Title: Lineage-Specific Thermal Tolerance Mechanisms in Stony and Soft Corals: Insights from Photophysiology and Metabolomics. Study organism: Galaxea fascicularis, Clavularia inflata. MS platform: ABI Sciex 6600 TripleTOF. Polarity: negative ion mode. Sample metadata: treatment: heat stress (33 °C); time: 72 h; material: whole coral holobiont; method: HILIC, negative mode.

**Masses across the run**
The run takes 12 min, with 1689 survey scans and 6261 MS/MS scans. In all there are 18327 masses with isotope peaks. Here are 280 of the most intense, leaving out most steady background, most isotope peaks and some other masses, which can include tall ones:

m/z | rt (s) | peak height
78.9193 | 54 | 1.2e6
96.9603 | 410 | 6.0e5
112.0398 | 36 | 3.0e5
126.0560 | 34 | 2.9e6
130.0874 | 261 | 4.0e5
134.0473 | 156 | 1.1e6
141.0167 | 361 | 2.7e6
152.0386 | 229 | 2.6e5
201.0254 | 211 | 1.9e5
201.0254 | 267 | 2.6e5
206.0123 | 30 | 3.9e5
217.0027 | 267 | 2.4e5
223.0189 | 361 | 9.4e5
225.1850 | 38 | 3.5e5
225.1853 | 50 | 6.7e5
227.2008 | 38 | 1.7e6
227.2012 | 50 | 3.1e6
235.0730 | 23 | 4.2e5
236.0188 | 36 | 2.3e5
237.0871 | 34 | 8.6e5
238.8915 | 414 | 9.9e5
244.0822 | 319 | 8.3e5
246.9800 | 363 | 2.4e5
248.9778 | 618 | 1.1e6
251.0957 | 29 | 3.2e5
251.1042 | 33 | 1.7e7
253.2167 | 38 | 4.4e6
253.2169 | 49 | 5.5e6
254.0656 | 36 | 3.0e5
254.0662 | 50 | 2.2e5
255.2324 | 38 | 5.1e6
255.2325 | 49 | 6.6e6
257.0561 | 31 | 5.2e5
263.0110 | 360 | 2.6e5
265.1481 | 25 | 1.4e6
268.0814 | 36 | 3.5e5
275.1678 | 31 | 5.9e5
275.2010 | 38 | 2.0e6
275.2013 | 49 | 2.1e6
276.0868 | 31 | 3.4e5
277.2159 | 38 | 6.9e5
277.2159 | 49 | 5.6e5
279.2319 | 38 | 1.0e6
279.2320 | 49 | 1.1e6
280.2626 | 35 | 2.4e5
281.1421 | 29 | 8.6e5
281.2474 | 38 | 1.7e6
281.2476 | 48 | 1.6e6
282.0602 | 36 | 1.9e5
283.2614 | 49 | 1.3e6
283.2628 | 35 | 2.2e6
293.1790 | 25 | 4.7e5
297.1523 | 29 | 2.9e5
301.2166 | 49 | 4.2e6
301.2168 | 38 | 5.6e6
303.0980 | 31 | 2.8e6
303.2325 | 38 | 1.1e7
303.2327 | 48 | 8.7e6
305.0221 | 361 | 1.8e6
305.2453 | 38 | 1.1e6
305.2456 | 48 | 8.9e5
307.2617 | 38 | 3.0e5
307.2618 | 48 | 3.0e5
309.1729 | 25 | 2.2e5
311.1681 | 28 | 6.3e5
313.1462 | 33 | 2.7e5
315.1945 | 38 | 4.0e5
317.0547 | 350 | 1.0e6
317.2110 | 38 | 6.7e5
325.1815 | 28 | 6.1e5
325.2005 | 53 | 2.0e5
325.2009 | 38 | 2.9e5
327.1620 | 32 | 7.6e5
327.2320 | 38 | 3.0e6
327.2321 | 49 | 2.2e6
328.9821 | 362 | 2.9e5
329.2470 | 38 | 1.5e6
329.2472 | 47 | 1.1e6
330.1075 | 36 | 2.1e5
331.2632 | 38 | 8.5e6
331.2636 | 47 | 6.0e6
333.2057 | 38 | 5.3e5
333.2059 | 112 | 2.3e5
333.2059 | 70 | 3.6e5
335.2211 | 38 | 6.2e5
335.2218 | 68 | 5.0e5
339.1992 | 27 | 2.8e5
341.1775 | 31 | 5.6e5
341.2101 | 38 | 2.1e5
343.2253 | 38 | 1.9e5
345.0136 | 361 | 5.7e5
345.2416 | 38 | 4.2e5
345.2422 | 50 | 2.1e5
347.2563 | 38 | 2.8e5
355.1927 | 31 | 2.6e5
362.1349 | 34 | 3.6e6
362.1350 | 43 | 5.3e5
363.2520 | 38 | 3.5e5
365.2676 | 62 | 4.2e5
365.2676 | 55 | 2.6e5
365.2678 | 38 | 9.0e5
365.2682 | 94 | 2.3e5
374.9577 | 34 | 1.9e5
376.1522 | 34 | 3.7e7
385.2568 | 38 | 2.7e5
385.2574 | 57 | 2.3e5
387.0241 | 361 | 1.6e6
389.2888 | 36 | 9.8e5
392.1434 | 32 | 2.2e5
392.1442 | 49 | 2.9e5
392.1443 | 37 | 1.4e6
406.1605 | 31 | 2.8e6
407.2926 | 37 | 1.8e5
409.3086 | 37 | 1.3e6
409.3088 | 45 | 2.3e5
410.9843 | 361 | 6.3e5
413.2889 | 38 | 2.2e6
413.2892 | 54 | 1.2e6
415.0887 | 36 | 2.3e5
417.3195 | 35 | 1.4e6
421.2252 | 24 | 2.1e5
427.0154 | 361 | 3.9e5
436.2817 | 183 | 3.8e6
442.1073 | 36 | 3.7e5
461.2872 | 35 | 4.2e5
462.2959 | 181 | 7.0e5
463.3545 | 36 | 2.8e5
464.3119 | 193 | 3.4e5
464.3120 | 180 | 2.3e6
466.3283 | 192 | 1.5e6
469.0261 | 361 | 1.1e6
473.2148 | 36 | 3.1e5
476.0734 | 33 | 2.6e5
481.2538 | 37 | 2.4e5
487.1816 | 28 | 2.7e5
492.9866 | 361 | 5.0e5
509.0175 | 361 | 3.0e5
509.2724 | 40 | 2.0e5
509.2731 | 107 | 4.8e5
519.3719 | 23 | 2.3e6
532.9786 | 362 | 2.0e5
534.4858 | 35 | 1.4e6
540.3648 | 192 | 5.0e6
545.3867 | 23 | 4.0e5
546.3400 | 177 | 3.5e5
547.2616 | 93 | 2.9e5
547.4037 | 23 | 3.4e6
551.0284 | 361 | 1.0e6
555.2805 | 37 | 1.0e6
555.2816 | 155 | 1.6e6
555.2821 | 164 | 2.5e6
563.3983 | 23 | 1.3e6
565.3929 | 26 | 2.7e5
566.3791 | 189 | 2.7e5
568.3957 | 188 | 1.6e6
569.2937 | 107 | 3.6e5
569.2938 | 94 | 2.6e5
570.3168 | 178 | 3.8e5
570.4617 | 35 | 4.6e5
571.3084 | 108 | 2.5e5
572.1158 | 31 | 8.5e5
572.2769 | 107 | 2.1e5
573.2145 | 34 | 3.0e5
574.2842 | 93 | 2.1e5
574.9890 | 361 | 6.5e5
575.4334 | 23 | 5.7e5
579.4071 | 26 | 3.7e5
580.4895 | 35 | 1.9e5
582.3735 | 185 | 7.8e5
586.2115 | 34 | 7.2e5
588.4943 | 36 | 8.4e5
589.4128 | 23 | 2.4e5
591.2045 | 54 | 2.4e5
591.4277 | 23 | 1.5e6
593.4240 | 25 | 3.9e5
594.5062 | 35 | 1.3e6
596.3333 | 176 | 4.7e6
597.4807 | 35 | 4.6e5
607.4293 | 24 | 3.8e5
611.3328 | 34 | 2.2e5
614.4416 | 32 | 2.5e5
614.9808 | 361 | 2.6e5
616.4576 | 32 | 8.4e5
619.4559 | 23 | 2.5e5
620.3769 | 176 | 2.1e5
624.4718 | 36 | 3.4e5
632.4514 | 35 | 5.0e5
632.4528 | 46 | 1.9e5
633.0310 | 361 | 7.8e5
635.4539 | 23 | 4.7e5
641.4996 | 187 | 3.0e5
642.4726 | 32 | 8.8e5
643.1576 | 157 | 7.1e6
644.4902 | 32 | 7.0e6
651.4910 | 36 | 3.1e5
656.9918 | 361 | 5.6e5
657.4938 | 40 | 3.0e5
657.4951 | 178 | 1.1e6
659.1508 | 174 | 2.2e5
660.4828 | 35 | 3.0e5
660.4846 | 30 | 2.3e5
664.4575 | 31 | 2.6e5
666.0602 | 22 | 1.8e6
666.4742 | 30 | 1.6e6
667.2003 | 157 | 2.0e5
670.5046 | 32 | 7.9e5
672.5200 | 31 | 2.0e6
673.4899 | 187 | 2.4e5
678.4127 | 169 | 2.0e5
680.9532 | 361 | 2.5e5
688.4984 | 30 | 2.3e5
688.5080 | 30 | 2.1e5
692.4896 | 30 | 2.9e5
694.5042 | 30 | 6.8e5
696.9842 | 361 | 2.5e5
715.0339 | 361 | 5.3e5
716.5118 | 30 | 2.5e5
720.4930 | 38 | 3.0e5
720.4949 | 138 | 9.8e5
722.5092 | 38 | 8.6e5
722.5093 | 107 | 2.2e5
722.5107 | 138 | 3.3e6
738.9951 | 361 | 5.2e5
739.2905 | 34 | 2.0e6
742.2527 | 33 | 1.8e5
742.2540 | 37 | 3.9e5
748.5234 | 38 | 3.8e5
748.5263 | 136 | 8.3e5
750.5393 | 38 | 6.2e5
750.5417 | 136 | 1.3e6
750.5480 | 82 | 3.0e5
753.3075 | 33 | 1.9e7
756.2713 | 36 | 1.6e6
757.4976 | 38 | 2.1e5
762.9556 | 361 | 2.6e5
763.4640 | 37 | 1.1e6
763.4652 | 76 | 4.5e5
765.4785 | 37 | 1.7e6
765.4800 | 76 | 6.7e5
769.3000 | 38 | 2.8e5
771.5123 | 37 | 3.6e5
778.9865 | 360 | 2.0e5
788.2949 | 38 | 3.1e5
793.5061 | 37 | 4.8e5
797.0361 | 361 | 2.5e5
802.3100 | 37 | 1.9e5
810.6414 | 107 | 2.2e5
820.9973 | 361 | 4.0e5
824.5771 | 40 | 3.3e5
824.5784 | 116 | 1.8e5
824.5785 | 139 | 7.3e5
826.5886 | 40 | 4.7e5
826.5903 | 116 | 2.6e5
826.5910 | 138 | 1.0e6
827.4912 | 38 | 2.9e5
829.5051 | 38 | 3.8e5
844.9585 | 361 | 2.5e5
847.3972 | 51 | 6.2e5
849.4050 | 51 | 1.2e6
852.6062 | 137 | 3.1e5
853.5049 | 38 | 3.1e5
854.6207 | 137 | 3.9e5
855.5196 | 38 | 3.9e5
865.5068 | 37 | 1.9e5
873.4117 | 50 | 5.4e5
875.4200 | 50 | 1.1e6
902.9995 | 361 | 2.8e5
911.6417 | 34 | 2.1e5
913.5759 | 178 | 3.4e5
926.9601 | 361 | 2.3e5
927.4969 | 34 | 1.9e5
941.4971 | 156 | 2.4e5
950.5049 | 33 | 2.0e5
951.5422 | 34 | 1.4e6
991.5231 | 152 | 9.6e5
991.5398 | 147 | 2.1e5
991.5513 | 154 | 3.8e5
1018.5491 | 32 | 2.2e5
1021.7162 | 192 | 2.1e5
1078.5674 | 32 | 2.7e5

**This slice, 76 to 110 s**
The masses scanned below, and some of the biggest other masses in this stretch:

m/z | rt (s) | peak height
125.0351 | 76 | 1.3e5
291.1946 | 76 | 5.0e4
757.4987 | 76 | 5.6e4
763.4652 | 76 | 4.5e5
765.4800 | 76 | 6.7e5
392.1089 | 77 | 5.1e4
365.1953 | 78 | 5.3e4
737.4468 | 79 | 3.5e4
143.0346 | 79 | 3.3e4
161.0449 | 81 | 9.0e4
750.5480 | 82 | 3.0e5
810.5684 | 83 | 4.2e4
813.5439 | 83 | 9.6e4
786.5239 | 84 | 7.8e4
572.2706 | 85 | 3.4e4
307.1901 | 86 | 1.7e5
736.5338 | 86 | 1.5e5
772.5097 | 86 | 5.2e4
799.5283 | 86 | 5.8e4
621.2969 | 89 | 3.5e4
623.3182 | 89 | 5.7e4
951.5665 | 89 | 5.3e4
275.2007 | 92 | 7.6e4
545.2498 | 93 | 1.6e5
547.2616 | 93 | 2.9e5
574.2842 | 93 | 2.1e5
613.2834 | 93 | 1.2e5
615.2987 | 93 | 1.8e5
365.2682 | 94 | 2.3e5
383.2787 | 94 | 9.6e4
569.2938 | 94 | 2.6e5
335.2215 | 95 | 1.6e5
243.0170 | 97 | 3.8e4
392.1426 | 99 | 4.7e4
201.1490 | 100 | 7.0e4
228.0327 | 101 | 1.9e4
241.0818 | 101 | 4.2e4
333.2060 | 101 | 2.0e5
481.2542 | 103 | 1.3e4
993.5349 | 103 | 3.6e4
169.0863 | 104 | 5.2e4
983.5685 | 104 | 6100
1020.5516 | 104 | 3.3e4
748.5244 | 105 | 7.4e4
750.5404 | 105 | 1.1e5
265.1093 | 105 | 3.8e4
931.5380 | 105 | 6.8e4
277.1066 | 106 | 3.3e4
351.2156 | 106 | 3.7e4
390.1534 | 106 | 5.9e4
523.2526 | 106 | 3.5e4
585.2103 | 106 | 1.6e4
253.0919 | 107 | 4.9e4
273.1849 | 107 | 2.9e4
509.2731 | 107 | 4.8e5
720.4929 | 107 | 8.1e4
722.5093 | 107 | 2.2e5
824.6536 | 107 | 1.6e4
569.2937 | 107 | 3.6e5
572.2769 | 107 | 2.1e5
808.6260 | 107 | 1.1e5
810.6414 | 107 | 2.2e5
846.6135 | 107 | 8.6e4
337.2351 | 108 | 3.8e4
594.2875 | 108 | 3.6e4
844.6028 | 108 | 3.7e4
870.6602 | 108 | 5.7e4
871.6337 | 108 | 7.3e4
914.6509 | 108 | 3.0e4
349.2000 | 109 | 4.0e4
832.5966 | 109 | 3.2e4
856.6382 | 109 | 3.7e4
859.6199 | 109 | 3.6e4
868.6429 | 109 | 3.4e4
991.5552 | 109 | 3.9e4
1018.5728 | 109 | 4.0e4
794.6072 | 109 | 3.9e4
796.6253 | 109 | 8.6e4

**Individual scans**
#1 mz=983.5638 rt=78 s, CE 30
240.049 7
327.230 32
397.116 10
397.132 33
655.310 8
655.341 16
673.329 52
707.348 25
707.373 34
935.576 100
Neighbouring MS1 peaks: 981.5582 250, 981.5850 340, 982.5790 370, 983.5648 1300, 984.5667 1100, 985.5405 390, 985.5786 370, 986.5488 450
Ion formula probably C55H84O13P-.

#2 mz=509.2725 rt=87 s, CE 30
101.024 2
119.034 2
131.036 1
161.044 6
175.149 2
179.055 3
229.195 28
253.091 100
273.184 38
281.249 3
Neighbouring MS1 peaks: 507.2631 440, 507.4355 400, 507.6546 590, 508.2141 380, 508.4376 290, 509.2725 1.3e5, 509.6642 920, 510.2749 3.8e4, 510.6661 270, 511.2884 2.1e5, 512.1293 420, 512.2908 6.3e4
Probably MGMG 18:5, C27H42O9, as [M-H]-. (p = 0.80).
Peak formulas, by exact mass:
- m/z 273.184 C18H25O2-
- m/z 253.091 C9H17O8-
- m/z 229.195 C17H25-

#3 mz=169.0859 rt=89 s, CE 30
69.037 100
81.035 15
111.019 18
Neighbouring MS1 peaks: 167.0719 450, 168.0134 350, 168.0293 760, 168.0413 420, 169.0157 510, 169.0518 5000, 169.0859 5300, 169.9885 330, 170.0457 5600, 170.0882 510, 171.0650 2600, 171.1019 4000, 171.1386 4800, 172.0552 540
The ion is C9H13O3-. This scan alone may not settle the call. Much of the strong signal is not assigned to this ion. The spectrum may be mixed.

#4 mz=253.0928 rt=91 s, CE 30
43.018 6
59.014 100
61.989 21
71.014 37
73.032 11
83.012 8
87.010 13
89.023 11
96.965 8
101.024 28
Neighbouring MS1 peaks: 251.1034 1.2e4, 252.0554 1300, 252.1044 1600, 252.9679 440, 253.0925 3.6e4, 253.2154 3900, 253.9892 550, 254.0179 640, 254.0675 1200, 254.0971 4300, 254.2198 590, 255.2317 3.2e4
Appears at about the same time as scan 2, which has this ion among its fragments, so it may be a piece broken off in the ion source. Going by this scan only: Ion formula probably C9H17O8-. (p = 0.57).
Peak formulas, by exact mass:
- m/z 101.024 C4H5O3-
- m/z 87.010 C3H3O3-
- m/z 71.014 C3H3O2-
- m/z 59.014 C2H3O2-
- m/z 43.018 C2H3O-

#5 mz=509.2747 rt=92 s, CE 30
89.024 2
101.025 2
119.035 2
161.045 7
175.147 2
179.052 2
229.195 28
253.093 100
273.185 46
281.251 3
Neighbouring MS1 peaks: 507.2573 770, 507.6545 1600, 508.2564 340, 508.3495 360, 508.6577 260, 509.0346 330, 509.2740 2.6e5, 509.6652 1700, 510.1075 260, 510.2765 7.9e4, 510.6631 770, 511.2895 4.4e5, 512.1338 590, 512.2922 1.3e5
Probably MGMG 18:5, C27H42O9, as [M-H]-. (p = 0.80).
Peak formulas, by exact mass:
- m/z 273.185 C18H25O2-
- m/z 253.093 C9H17O8-
- m/z 229.195 C17H25-
- m/z 161.045 C6H9O5-

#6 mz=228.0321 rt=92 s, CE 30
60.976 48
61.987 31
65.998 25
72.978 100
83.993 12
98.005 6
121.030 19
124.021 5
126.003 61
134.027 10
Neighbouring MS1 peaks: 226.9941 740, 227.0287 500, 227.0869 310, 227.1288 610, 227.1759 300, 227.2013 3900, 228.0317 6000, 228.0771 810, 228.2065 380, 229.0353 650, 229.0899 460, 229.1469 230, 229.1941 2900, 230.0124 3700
The ion is C9H10NO4S-. This scan alone may not settle the call.

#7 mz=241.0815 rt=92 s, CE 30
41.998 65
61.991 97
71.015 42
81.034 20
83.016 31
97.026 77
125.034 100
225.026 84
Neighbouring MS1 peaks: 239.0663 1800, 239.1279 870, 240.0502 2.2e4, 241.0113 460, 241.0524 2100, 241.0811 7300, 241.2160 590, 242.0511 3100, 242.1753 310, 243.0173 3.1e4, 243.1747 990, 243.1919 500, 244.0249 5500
The ion is C10H13N2O5-. This scan alone may not settle the call. Much of the strong signal is not assigned to this ion.

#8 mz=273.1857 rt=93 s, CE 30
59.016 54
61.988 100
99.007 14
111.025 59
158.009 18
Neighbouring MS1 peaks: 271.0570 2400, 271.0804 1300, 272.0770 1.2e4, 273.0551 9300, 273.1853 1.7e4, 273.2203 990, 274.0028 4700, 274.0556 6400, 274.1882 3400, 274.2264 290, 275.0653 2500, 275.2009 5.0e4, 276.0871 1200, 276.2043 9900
Appears at about the same time as scan 2, whose fragments include this mass, so it may be a piece formed before the scan. Without that clue: Ion formula probably C18H25O2-. Much of the strong signal is not assigned to this ion.

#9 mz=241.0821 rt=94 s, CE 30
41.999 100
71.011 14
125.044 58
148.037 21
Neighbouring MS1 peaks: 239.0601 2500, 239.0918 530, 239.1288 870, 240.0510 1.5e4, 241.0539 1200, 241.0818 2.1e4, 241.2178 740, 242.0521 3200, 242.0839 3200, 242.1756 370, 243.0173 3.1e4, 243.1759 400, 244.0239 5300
Ion formula probably C10H13N2O5-. (p = 0.54).
Ranked candidates for C10H14N2O5 [M-H]-:
- Thymidine, Cc1cn(C2CC(O)C(CO)O2)c(=O)[nH]c1=O, p=36%
- not listed, p=64%
Peak formulas, by exact mass:
- m/z 41.999 CNO-

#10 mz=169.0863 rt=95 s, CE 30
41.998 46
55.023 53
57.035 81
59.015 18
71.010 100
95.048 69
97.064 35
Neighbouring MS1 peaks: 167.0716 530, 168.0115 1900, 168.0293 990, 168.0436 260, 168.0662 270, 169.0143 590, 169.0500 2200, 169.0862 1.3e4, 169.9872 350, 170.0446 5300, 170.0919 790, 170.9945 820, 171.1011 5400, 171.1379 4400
The ion is C9H13O3-. Much of the strong signal is not assigned to this ion.

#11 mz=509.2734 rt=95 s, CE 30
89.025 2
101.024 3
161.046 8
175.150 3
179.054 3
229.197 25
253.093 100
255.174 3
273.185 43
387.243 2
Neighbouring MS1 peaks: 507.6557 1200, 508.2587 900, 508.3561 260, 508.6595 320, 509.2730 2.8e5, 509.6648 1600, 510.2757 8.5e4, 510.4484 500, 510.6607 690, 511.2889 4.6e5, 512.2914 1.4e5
Probably MGMG 18:5, C27H42O9, as [M-H]-. (p = 0.80).
Peak formulas, by exact mass:
- m/z 273.185 C18H25O2-
- m/z 253.093 C9H17O8-
- m/z 161.046 C6H9O5-

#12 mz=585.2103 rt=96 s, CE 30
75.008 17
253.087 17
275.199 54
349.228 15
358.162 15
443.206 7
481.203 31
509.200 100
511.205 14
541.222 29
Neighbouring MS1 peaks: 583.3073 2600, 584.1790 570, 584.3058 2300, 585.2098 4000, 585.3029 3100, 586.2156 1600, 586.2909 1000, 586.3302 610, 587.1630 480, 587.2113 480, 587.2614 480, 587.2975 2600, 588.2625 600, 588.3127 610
Mass differences fit CO2 to 541.222. Fragments with one fitting formula: 75.008 C2H3O3-.

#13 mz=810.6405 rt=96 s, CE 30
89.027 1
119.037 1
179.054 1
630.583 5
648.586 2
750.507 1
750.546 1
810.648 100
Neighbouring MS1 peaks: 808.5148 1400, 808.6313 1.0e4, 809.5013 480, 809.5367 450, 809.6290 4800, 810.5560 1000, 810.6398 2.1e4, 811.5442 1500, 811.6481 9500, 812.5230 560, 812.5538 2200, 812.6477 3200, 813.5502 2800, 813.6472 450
Probably HexCer 41:2;O3, C47H89NO9, as [M-H]-. (p = 0.82).
Peak formulas, by exact mass:
- m/z 810.648 C47H88NO9- (precursor)
- m/z 648.586 C45H76O2-•
- m/z 630.583 C41H76NO3-
- m/z 119.037 C7H5NO-•

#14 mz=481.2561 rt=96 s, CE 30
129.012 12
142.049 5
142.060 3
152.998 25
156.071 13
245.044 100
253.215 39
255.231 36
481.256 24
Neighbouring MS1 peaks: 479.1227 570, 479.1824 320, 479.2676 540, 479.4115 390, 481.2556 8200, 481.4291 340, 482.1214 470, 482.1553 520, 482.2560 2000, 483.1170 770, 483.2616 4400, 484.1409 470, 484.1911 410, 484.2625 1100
A weak lead: LPG 16:1, C22H43O9P, [M-H]-. (p = 0.82).
Peak formulas, by exact mass:
- m/z 481.256 C22H42O9P- (precursor)
- m/z 255.231 C16H31O2-

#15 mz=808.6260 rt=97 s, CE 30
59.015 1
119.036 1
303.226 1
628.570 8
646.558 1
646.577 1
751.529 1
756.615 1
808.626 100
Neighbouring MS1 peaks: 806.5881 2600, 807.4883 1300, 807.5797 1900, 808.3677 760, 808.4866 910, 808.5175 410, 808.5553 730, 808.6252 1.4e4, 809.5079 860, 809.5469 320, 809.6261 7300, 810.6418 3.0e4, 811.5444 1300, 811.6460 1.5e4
Probably HexCer 41:3;O3, C47H87NO9, as [M-H]-. (p = 0.84).
Peak formulas, by exact mass:
- m/z 808.626 C47H86NO9- (precursor)
- m/z 646.577 C41H76NO4-
- m/z 628.570 C41H74NO3-
- m/z 59.015 C2H3O2-

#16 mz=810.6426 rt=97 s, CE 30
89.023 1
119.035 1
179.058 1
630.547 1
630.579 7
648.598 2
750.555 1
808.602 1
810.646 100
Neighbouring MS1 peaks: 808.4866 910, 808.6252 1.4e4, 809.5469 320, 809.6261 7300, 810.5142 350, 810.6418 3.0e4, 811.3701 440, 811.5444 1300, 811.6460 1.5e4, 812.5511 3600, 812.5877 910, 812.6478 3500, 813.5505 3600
[M-H]- of HexCer 41:2;O3, C47H89NO9. (p = 0.96).
Peak formulas, by exact mass:
- m/z 810.646 C47H88NO9- (precursor)
- m/z 630.547 C40H72NO4-
- m/z 179.058 C9H9NO3-•
- m/z 119.035 C4H7O4-

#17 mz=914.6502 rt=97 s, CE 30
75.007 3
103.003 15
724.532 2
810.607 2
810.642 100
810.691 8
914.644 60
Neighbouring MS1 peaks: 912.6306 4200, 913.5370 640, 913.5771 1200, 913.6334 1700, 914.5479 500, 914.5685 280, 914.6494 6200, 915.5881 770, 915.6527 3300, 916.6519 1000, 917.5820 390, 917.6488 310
Ion formula probably C50H93NO11P-. Another ion of the same compound would help confirm this.

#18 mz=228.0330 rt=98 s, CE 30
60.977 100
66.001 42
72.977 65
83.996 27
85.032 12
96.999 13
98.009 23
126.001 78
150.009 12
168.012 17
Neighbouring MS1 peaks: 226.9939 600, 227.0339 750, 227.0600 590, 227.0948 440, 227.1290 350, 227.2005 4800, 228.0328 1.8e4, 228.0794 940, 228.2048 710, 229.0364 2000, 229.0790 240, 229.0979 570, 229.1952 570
The ion is C9H10NO4S-. This scan alone may not settle the call.

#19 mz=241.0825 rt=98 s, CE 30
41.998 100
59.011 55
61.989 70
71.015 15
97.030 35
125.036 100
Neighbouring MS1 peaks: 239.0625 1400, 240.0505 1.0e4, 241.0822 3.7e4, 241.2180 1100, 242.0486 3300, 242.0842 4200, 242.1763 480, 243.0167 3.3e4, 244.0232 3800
The ion is C10H13N2O5-. (p = 1.00).
Peak formulas, by exact mass:
- m/z 125.036 C5H5N2O2-
- m/z 41.998 CNO-

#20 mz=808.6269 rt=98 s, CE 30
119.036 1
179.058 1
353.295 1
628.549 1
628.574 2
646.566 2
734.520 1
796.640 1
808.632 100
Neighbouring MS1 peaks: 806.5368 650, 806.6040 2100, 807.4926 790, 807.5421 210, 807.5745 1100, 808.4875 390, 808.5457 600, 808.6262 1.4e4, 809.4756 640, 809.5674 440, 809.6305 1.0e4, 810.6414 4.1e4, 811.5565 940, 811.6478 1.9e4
Ion formula probably C47H86NO9-. This scan alone may not settle the call. (p = 0.82).
Peak formulas, by exact mass:
- m/z 808.632 C47H86NO9- (precursor)
- m/z 646.566 C45H74O2-•
- m/z 179.058 C9H9NO3-•

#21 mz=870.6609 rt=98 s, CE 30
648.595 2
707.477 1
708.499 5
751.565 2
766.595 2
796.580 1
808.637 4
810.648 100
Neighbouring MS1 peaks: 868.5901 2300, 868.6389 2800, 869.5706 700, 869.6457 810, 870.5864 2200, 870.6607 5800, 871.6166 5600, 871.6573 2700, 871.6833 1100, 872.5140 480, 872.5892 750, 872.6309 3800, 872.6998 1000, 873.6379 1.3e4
Comes out with scan 13, and together they fit one molecule, C47H89NO9, as [M-H]- there and [M+CH3COO]- here. That would make the ion C49H92NO11-.
Peak formulas, by exact mass:
- m/z 810.648 C47H88NO9-

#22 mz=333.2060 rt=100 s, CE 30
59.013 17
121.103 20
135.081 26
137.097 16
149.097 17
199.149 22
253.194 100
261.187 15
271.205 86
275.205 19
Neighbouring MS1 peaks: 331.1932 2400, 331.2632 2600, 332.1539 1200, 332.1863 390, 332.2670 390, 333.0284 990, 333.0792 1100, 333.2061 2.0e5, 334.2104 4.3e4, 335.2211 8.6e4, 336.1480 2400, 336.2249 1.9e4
Likely formula C20H30O4 ([M-H]-, ion C20H29O4-). (p = 0.91).
Peak formulas, by exact mass:
- m/z 271.205 C19H27O-
- m/z 261.187 C17H25O2-
- m/z 253.194 C19H25-
- m/z 199.149 C15H19-
- m/z 149.097 C10H13O-
- m/z 137.097 C9H13O-
- m/z 135.081 C9H11O-
- m/z 59.013 C2H3O2-

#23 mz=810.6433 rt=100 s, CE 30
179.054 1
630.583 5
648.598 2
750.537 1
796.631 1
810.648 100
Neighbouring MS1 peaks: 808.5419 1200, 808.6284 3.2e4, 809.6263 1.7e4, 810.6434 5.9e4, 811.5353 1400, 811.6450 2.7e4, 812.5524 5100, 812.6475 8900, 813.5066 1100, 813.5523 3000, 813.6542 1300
Probably HexCer 41:2;O3, C47H89NO9, as [M-H]-. This scan alone may not settle the call. (p = 0.79).
Peak formulas, by exact mass:
- m/z 810.648 C47H88NO9- (precursor)
- m/z 796.631 C46H86NO9-
- m/z 630.583 C41H76NO3-

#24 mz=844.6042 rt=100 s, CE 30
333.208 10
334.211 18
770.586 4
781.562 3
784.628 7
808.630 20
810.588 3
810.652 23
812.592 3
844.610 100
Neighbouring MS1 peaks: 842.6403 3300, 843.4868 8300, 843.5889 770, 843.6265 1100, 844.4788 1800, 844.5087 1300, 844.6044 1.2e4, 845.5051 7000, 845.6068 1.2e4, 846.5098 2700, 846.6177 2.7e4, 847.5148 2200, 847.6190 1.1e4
Elutes with scan 15, and the two masses fit one molecule, C47H87NO9, as [M-H]- there and [M+Cl]- here. Going by this scan only: Ion formula probably C46H87NO10P-.

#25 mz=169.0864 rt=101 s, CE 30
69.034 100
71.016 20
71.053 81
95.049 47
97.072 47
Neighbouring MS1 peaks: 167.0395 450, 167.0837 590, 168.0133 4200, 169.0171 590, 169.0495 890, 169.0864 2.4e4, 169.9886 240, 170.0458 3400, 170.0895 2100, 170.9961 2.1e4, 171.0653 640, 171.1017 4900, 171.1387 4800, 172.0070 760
The ion is C9H13O3-. Much of the strong signal is not assigned to this ion.

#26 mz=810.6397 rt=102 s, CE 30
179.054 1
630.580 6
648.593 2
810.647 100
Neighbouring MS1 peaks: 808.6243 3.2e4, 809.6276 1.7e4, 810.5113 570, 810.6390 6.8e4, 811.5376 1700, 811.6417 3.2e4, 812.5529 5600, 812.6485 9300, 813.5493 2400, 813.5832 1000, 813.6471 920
Probably HexCer 41:2;O3, C47H89NO9, as [M-H]-. (p = 0.85).
Peak formulas, by exact mass:
- m/z 810.647 C47H88NO9- (precursor)
- m/z 648.593 C41H78NO4-
- m/z 630.580 C41H76NO3-

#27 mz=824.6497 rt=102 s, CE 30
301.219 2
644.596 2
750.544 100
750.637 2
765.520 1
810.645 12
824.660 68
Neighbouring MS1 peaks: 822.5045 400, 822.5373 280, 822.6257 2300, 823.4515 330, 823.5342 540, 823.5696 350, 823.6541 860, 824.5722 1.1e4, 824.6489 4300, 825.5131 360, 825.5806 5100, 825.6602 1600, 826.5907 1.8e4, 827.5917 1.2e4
Ion formula probably C48H88NO9-. The selected precursor is its M+2 isotope peak. The spectrum may be mixed.

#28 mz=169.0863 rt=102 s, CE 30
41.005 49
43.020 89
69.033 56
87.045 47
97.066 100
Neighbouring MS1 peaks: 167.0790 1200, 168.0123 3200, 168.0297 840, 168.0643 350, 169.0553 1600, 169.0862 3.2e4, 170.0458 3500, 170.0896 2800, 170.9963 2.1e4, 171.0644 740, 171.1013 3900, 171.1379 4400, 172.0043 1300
Likely formula C9H14O3 ([M-H]-, ion C9H13O3-). (p = 0.87).
Peak formulas, by exact mass:
- m/z 97.066 C6H9O-
- m/z 87.045 C4H7O2-
- m/z 43.020 C2H3O-

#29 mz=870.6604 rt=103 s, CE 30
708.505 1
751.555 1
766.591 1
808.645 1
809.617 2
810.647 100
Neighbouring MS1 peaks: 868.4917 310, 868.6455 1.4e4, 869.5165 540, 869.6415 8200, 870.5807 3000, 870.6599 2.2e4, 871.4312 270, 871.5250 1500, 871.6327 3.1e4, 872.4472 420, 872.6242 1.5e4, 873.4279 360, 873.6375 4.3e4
Appears at about the same time as scan 13, and together they fit one molecule, C47H89NO9, as [M-H]- there and [M+CH3COO]- here. That would make the ion C49H92NO11-.
Peak formulas, by exact mass:
- m/z 810.647 C47H88NO9-

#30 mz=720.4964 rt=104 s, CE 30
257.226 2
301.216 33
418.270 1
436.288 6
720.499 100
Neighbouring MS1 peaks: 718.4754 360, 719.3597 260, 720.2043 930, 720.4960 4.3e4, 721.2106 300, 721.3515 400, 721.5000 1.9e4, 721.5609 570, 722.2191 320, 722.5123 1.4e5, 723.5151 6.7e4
A weak lead: PE O-36:6, C41H72NO7P, [M-H]-. (p = 0.51).
Peak formulas, by exact mass:
- m/z 720.499 C41H71NO7P- (precursor)
- m/z 301.216 C20H29O2-
- m/z 257.226 C19H29-

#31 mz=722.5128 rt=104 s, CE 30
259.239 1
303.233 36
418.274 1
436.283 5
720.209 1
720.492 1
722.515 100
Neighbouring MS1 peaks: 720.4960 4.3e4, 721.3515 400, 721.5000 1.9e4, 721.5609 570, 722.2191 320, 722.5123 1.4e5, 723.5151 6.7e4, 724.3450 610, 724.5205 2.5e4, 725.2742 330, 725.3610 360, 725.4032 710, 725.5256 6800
Likely formula C41H74NO7P ([M-H]-, ion C41H73NO7P-). (p = 1.00). Likely class: Glycerophospholipids.
Peak formulas, by exact mass:
- m/z 722.515 C41H73NO7P- (precursor)
- m/z 436.283 C21H43NO6P-
- m/z 303.233 C20H31O2-

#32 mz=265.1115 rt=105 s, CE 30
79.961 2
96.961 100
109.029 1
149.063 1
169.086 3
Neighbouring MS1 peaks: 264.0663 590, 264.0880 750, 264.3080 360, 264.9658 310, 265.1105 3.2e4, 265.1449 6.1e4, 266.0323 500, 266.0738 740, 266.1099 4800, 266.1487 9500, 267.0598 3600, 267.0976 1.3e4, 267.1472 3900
Likely formula C11H22O5S ([M-H]-, ion C11H21O5S-). (p = 0.98). Likely class: Organic sulfuric acids and derivatives.
Ranked candidates for C11H22O5S [M-H]-:
- 3-oxoundecyl hydrogen sulfate, CCCCCCCCC(=O)CCOS(=O)(=O)O, p=13%
- not listed, p=87%
Peak formulas, by exact mass:
- m/z 96.961 HO4S-

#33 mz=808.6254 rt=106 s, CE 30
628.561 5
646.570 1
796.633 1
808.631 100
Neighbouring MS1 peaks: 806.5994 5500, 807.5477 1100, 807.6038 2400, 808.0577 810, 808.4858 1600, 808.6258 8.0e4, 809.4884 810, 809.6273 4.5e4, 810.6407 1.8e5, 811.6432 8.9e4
Likely formula C47H87NO9 ([M-H]-, ion C47H86NO9-). (p = 0.86). Likely class: Sphingolipids. This scan alone may not settle the call.
Peak formulas, by exact mass:
- m/z 808.631 C47H86NO9- (precursor)
- m/z 646.570 C45H74O2-•

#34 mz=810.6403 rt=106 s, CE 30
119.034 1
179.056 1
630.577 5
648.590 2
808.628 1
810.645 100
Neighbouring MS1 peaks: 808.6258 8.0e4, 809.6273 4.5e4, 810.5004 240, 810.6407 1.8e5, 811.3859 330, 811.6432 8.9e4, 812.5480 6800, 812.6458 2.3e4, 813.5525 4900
[M-H]- of HexCer 41:2;O3, C47H89NO9. (p = 0.98).
Peak formulas, by exact mass:
- m/z 810.645 C47H88NO9- (precursor)
- m/z 648.590 C41H78NO4-
- m/z 179.056 C6H11O6-
- m/z 119.034 C4H7O4-

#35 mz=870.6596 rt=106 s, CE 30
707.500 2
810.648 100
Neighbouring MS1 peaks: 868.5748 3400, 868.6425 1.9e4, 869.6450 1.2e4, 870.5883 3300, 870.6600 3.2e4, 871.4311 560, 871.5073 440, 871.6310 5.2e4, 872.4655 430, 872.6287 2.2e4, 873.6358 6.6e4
Elutes with scan 13, and together they fit one molecule, C47H89NO9, as [M-H]- there and [M+CH3COO]- here. So this ion is probably C49H92NO11-.
Peak formulas, by exact mass:
- m/z 810.648 C47H88NO9-

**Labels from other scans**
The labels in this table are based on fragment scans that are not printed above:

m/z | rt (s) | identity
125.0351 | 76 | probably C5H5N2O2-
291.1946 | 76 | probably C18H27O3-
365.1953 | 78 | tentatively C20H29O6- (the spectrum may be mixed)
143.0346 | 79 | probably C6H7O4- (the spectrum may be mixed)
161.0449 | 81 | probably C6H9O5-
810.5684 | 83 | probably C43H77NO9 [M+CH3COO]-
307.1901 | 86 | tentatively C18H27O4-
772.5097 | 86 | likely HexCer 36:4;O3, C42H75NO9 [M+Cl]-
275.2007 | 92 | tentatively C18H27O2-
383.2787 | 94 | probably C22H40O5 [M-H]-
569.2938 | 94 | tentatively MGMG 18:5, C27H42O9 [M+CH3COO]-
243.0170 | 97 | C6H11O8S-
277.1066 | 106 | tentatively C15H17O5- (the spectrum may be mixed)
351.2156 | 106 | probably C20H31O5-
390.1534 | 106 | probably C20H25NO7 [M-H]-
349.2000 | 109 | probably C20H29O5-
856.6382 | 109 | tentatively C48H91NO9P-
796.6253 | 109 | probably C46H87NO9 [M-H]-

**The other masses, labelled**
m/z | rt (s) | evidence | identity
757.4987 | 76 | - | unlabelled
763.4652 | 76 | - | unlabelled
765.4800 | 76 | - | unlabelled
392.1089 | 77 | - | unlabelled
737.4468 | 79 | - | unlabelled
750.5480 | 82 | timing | probably [M-H]- of the molecule that gives 810.5684 (C43H77NO9)
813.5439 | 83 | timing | probably [M+NO3]- of the molecule that gives 810.5684 (C43H77NO9)
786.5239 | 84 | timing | probably [M+Cl]- of the molecule that gives 810.5684 (C43H77NO9)
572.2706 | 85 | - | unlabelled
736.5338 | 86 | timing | probably [M-H]- of the molecule that gives 772.5097 (likely HexCer 36:4;O3)
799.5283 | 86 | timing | probably [M+NO3]- of the molecule that gives 772.5097 (likely HexCer 36:4;O3)
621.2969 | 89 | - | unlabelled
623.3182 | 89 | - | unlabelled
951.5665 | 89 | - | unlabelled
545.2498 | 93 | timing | probably [M+Cl]- of the molecule that gives 569.2938 (tentatively MGMG 18:5)
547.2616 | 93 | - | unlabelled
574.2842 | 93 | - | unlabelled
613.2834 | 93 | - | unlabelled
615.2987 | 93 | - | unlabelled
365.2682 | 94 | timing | probably [M-H-H2O]- of the molecule that gives 383.2787 (C22H40O5)
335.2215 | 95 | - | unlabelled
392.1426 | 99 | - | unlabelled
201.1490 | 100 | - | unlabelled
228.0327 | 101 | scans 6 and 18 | probably C9H10NO4S-
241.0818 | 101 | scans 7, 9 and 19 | probably C10H13N2O5- (the spectrum may be mixed)
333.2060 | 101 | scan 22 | probably C20H30O4 [M-H]-
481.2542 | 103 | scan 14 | tentatively LPG 16:1, C22H43O9P [M-H]-
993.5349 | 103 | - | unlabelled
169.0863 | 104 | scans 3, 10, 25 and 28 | probably C9H14O3 [M-H]-
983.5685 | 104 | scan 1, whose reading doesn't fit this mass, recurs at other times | unlabelled (perhaps background, or a peak's tail)
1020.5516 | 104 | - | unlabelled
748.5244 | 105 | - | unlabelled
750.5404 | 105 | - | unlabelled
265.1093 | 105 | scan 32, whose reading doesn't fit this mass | unlabelled
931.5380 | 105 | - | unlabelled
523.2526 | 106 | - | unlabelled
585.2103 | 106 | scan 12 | unlabelled
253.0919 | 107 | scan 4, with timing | C9H17O8-, probably an in-source fragment of the molecule that gives 509.2731 (likely MGMG 18:5)
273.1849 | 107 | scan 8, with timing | C18H25O2-, probably an in-source fragment of the molecule that gives 509.2731 (likely MGMG 18:5)
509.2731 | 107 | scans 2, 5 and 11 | likely MGMG 18:5, C27H42O9 [M-H]-
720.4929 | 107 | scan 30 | tentatively PE O-36:6, C41H72NO7P [M-H]-
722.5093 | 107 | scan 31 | probably C41H74NO7P [M-H]-
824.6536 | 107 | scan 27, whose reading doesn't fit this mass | unlabelled
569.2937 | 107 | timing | probably [M+CH3COO]- of the molecule that gives 509.2731 (likely MGMG 18:5)
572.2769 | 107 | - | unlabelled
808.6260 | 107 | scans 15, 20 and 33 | likely HexCer 41:3;O3, C47H87NO9 [M-H]-
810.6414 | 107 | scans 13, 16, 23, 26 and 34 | likely HexCer 41:2;O3, C47H89NO9 [M-H]-
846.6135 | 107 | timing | probably [M+Cl]- of the molecule that gives 810.6414 (likely HexCer 41:2;O3)
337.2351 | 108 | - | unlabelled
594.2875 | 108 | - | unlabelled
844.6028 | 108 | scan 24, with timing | tentatively C46H87NO10P-, though it may just be [M+Cl]- of the molecule that gives 808.6260 (likely HexCer 41:3;O3)
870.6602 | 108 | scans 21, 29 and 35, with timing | probably [M+CH3COO]- of the molecule that gives 810.6414 (likely HexCer 41:2;O3)
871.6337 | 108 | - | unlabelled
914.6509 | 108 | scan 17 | tentatively C50H93NO11P-
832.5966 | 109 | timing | probably [M+Cl]- of the molecule that gives 796.6253 (C46H87NO9)
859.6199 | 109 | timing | probably [M+NO3]- of the molecule that gives 796.6253 (C46H87NO9)
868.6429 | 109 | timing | probably [M+CH3COO]- of the molecule that gives 808.6260 (likely HexCer 41:3;O3)
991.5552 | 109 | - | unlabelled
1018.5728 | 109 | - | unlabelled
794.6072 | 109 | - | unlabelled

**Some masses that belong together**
- At 83 s, 4 masses probably come from one molecule, C43H77NO9: 810.5684 [M+CH3COO]-, 750.5480 [M-H]-, 786.5239 [M+Cl]- and 813.5439 [M+NO3]-.
- At 86 s, 3 masses probably come from one molecule, likely HexCer 36:4;O3 (C42H75NO9): 772.5097 [M+Cl]-, 736.5338 [M-H]- and 799.5283 [M+NO3]-.
- At 94 s, 2 masses probably come from one molecule, tentatively MGMG 18:5 (C27H42O9): 569.2938 [M+CH3COO]- and 545.2498 [M+Cl]-.
- At 94 s, 2 masses probably come from one molecule, C22H40O5: 383.2787 [M-H]- and 365.2682 [M-H-H2O]-.
- At 107 s, 4 masses probably come from one molecule, likely MGMG 18:5 (C27H42O9): 509.2731 [M-H]-, 569.2937 [M+CH3COO]-, 253.0919 fragment and 273.1849 fragment.
- At 107 s, 3 masses probably come from one molecule, likely HexCer 41:2;O3 (C47H89NO9): 810.6414 [M-H]-, 870.6602 [M+CH3COO]- and 846.6135 [M+Cl]-.
- At 107 s, 2 masses probably come from one molecule, likely HexCer 41:3;O3 (C47H87NO9): 808.6260 [M-H]- and 868.6429 [M+CH3COO]-.
- At 109 s, 3 masses probably come from one molecule, C46H87NO9: 796.6253 [M-H]-, 832.5966 [M+Cl]- and 859.6199 [M+NO3]-.